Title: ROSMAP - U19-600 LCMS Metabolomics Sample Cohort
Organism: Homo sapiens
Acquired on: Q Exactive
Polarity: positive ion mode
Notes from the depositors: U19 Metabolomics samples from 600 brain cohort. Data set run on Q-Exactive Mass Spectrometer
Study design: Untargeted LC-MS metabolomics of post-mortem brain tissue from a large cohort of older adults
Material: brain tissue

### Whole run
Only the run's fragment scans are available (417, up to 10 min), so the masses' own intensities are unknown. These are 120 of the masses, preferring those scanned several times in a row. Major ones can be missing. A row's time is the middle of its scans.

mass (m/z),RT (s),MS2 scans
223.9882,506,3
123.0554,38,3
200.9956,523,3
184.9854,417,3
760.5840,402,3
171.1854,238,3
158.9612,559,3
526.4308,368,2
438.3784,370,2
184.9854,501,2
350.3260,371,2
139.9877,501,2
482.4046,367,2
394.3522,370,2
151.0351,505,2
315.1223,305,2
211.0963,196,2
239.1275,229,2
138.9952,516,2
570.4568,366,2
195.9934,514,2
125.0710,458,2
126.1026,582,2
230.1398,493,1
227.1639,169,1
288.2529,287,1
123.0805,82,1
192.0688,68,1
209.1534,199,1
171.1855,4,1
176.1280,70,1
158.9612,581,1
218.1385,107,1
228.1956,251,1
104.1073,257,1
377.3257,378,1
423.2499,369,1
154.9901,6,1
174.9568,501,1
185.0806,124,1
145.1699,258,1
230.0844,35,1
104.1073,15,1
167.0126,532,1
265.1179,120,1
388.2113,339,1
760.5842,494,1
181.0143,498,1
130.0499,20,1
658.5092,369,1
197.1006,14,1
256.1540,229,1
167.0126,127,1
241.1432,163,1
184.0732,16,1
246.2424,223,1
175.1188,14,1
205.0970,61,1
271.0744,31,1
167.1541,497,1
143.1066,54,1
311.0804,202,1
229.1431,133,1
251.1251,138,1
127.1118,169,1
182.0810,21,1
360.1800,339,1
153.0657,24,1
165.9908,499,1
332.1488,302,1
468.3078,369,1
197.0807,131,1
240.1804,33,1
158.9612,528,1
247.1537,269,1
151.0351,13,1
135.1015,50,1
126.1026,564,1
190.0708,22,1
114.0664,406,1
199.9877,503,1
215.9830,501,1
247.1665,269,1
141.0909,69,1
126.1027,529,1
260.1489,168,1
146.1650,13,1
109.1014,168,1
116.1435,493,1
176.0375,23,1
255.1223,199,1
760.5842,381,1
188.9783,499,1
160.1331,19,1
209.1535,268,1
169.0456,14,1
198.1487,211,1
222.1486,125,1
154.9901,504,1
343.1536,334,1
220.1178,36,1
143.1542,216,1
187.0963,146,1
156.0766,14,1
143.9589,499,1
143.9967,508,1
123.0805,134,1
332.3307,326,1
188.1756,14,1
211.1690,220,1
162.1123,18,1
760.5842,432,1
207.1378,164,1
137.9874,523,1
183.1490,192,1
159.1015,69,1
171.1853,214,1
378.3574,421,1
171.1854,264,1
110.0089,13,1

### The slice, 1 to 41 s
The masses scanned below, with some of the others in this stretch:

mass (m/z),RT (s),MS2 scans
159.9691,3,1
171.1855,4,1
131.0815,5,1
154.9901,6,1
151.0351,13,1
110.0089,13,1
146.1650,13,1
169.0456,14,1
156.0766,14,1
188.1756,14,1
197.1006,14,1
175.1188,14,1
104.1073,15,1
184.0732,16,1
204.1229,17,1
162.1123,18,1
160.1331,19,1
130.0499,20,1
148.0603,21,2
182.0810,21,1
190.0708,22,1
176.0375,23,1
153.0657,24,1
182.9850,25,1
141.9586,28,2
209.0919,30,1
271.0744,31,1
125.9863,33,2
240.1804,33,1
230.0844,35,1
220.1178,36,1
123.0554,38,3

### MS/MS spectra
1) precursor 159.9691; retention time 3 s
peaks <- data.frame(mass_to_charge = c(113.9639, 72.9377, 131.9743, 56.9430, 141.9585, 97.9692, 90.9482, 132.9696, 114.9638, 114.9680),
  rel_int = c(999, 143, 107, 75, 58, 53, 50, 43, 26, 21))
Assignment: Reads as inorganic or metal-containing ion.

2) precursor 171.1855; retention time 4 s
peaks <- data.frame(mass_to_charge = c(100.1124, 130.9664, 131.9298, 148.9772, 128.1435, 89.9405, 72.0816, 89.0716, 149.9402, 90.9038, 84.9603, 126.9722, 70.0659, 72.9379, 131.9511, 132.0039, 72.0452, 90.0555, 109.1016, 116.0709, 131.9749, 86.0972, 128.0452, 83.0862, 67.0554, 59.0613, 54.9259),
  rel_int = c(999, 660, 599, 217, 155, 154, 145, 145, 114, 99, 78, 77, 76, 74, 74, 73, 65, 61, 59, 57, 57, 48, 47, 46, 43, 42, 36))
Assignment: Ion C10H23N2+, likely [M+H]+ of C10H22N2; structure open. Some main peaks are unassigned, so the spectrum may be mixed.

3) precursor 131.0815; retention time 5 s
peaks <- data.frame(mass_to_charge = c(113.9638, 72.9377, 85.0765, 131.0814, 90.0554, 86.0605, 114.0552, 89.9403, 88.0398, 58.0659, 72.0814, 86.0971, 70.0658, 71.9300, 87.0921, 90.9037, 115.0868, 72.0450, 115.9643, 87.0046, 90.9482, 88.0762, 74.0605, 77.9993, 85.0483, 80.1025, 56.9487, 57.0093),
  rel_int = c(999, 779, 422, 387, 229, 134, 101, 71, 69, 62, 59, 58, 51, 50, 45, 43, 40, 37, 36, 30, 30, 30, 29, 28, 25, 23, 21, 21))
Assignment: Ion C5H11N2O2+, likely [M+H]+ of C5H10N2O2; structure open. Some main peaks are unassigned, so the spectrum may be mixed.

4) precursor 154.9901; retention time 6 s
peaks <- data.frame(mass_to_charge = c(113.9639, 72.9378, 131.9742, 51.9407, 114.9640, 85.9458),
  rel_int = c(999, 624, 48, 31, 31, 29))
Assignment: Reads as inorganic or metal-containing ion.

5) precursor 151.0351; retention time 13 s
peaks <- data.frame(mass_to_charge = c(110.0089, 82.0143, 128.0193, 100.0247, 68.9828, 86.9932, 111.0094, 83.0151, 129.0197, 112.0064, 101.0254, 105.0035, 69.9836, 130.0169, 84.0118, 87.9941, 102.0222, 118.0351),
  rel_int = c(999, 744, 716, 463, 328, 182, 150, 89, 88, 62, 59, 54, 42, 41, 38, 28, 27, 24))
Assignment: Reads as magnesium adduct ion (MgC5H7N2O2+). This scan alone may not settle the call.

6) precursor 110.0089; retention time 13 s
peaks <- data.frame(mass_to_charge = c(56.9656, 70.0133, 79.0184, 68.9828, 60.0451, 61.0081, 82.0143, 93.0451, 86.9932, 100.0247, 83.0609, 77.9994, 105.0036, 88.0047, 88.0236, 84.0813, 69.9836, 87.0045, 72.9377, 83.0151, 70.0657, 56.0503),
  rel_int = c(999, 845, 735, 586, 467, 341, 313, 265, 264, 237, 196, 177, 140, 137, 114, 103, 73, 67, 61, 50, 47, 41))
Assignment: Reads as magnesium adduct ion (MgC3H4NO2+). This scan alone may not settle the call.

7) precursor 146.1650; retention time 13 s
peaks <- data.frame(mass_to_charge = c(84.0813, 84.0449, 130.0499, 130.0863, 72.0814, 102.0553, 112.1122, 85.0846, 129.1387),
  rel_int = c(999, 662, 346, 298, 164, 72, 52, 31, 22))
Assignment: Composition C7H20N3+; not identified further. Some main peaks are unassigned, so the spectrum may be mixed.

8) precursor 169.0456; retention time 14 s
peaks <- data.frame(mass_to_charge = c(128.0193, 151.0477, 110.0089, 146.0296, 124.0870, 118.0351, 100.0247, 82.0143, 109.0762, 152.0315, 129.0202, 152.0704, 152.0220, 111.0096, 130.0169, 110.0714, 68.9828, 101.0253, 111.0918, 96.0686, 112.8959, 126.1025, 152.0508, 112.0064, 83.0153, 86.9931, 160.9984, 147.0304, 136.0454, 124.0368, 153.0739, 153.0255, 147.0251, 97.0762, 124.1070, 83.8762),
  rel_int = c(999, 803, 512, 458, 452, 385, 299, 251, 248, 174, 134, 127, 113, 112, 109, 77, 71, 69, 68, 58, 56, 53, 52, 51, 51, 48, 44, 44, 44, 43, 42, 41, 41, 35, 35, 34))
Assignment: Reads as magnesium adduct ion (MgC5H9N2O3+). This scan alone may not settle the call.

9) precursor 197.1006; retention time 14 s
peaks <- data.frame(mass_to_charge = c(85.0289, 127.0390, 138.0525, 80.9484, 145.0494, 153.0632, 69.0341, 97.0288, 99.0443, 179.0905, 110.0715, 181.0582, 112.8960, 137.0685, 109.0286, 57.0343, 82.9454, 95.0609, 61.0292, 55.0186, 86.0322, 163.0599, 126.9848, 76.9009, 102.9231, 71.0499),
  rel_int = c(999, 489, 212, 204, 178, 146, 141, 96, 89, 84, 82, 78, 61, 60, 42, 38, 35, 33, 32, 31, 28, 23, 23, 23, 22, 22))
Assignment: No confident formula. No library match.

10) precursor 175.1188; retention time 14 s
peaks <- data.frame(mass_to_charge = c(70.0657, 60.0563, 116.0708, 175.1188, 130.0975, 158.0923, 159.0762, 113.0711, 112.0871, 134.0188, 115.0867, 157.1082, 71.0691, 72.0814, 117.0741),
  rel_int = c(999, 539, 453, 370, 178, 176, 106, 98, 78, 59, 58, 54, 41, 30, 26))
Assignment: [M+H]+ of C6H14N4O2; best candidate, uncertain: Arginine, NC(N)=NCCCC(N)C(=O)O. Class: Carboxylic acids and derivatives.
Annotated peaks:
  175.1188: precursor
  158.0923: C6H12N3O2+
  157.1082: C6H13N4O+
  130.0975: C5H12N3O+
  116.0708: C5H10NO2+
  115.0867: C5H11N2O+
  113.0711: C5H9N2O+
  112.0871: C5H10N3+
  70.0657: C4H8N+
Structure candidates for C6H14N4O2 [M+H]+, most likely first:
  Arginine, NC(N)=NCCCC(N)C(=O)O, p=0.68
  other, p=0.32

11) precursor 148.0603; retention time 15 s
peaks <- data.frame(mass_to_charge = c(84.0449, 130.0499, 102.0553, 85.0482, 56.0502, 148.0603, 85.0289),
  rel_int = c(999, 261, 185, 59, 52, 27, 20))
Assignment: [M+H]+ of glutamic acid (C5H9NO4); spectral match. NC(CCC(=O)O)C(=O)O. (Carboxylic acids and derivatives).
Annotated peaks:
  148.0603: precursor
  130.0499: C5H8NO3+
  102.0553: C4H8NO2+
  85.0289: C4H5O2+
  84.0449: C4H6NO+
  56.0502: C3H6N+

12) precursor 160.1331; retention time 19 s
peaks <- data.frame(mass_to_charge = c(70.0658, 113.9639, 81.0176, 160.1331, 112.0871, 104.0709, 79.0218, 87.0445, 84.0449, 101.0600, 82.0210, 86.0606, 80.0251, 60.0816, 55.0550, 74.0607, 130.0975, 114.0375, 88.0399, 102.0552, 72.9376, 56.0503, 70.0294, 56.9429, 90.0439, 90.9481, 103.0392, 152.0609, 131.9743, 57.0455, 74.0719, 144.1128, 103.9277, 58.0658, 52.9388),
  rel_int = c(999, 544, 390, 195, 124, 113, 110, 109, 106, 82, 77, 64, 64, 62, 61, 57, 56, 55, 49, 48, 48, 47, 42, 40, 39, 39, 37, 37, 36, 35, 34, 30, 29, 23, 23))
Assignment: Ion formula probably C8H18NO2+.
Annotated peaks:
  160.1331: precursor
  104.0709: C4H10NO2+
  102.0552: C4H8NO2+
  101.0600: C5H9O2+
  88.0399: C3H6NO2+
  87.0445: C4H7O2+
  86.0606: C4H8NO+
  84.0449: C4H6NO+
  74.0607: C3H8NO+
  70.0658: C4H8N+
  70.0294: C3H4NO+
  60.0816: C3H10N+
  56.0503: C3H6N+
  55.0550: C4H7+

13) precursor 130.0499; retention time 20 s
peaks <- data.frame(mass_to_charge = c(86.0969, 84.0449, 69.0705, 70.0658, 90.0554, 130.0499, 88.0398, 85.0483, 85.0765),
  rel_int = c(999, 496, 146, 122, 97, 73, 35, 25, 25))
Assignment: Elutes with scan 11, and the two masses fit one molecule, C5H9NO4, as [M+H]+ there and [M+H-H2O]+ here. So this ion is probably C5H8NO3+.

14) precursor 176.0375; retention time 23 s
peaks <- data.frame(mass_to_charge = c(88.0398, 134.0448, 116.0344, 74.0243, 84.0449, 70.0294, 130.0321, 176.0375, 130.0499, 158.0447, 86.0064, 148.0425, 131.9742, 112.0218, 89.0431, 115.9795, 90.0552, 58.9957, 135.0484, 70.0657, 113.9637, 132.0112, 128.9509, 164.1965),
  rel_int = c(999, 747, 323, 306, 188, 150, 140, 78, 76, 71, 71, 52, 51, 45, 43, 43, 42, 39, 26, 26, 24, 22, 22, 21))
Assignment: Ion formula probably C6H10NO3S+. Class: Carboxylic acids and derivatives.
Annotated peaks:
  176.0375: precursor
  148.0425: C5H10NO2S+
  131.9742: C3H2NO3S+
  130.0499: C5H8NO3+
  130.0321: C5H8NOS+
  116.0344: C4H6NO3+
  115.9795: C3H2NO2S+
  112.0218: C5H6NS+
  90.0552: C3H8NO2+
  88.0398: C3H6NO2+
  86.0064: C3H4NS+
  84.0449: C4H6NO+
  74.0243: C2H4NO2+
  70.0294: C3H4NO+

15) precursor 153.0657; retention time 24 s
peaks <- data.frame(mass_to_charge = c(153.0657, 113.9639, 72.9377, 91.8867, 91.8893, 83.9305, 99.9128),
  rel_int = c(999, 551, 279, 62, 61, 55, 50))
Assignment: Ion C7H9N2O2+, likely [M+H]+ of C7H8N2O2; structure open.

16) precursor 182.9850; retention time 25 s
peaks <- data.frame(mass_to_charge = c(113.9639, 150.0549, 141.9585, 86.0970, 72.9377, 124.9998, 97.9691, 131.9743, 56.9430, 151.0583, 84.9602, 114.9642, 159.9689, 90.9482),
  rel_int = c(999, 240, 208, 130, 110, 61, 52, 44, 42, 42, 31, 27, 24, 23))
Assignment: Reads as inorganic or metal-containing ion.

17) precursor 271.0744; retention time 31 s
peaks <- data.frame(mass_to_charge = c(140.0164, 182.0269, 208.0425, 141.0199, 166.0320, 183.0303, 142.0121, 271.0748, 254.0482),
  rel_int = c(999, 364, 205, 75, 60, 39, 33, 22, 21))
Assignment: [M+H]+ of C11H14N2O4S, probably 3-(Cystein-S-yl)paracetamol, CC(=O)Nc1ccc(O)c(SCC(N)C(=O)O)c1. Class: Carboxylic acids and derivatives.
Annotated peaks:
  271.0748: precursor
  208.0425: C10H10NO2S+
  182.0269: C8H8NO2S+ from *Sc1cc(NC(C)=O)ccc1O
  166.0320: C8H8NOS+
  140.0164: C6H6NOS+
Structure candidates for C11H14N2O4S [M+H]+, most likely first:
  3-(Cystein-S-yl)paracetamol, CC(=O)Nc1ccc(O)c(SCC(N)C(=O)O)c1, p=0.73
  other, p=0.27

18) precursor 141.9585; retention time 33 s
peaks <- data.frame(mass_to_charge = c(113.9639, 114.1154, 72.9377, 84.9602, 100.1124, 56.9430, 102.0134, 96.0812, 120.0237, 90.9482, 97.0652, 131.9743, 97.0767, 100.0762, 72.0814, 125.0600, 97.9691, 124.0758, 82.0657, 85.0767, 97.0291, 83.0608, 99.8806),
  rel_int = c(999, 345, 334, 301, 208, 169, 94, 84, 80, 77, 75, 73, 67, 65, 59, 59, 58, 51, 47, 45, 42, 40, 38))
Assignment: Reads as inorganic or metal-containing ion.

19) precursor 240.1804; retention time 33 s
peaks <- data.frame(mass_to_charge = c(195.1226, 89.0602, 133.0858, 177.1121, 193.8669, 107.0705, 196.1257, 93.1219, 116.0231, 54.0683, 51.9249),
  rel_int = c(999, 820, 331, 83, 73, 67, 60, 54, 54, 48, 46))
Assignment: [M+NH4]+ of C10H22O5, probably 3,6,9,12-Tetraoxatetradecan-1-ol, CCOCCOCCOCCOCCO. Class: Organooxygen compounds.
Annotated peaks:
  195.1226: C8H19O5+
  177.1121: C8H17O4+
  107.0705: C4H11O3+ from *OCCOCCO
  89.0602: C4H9O2+
Structure candidates for C10H22O5 [M+NH4]+, most likely first:
  3,6,9,12-Tetraoxatetradecan-1-ol, CCOCCOCCOCCOCCO, p=0.72
  other, p=0.28

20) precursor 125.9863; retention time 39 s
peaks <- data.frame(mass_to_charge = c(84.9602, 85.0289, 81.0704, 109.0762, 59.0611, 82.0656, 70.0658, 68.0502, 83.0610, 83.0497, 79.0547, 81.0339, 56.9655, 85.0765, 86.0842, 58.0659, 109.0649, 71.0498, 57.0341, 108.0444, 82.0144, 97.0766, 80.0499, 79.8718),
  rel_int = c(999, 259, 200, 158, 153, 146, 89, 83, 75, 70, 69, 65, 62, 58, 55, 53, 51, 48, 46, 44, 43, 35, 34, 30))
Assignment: No confident formula. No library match.

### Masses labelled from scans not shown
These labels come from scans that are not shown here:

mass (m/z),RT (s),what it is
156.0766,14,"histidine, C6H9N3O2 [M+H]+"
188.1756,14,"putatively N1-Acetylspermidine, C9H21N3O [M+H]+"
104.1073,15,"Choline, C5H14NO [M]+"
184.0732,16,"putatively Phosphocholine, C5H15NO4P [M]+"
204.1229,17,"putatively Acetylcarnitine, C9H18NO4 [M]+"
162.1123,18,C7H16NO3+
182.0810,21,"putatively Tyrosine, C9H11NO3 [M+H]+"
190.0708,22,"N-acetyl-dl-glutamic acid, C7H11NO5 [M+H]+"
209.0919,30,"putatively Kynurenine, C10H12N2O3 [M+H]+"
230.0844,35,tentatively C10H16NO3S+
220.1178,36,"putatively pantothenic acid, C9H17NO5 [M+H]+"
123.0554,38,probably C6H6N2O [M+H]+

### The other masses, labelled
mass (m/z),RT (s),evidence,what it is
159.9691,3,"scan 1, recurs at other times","probably an inorganic or metal-containing ion (perhaps background, or a peak's tail)"
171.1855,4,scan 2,probably C10H22N2 [M+H]+ (the spectrum may be mixed)
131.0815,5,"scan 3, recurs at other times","probably C5H10N2O2 [M+H]+ (the spectrum may be mixed) (perhaps background, or a peak's tail)"
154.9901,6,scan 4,probably an inorganic or metal-containing ion
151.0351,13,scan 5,probably a magnesium adduct ion
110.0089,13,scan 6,probably a magnesium adduct ion
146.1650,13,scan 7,probably C7H20N3+ (the spectrum may be mixed)
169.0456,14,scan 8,probably a magnesium adduct ion
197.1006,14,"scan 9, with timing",probably [M+Na]+ of the molecule that gives 175.1188 (tentatively Arginine)
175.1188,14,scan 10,"tentatively Arginine, C6H14N4O2 [M+H]+"
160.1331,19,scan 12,tentatively C8H18NO2+
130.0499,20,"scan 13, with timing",probably [M+H-H2O]+ of the molecule that gives 148.0603 (putatively glutamic acid)
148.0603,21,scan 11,"putatively glutamic acid, C5H9NO4 [M+H]+"
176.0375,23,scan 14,tentatively C6H10NO3S+
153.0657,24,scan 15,probably C7H8N2O2 [M+H]+
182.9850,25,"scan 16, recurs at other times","probably an inorganic or metal-containing ion (perhaps background, or a peak's tail)"
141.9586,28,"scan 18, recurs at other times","probably an inorganic or metal-containing ion (perhaps background, or a peak's tail)"
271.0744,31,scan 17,"likely 3-(Cystein-S-yl)paracetamol, C11H14N2O4S [M+H]+"
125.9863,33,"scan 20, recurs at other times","no label (perhaps background, or a peak's tail)"
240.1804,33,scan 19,"likely 3,6,9,12-Tetraoxatetradecan-1-ol, C10H22O5 [M+NH4]+, usually a lab contaminant"

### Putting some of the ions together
- At 14 s, 2 masses probably come from one molecule, tentatively Arginine (C6H14N4O2): 175.1188 [M+H]+ and 197.1006 [M+Na]+.
- At 21 s, 2 masses probably come from one molecule, putatively glutamic acid (C5H9NO4): 148.0603 [M+H]+ and 130.0499 [M+H-H2O]+.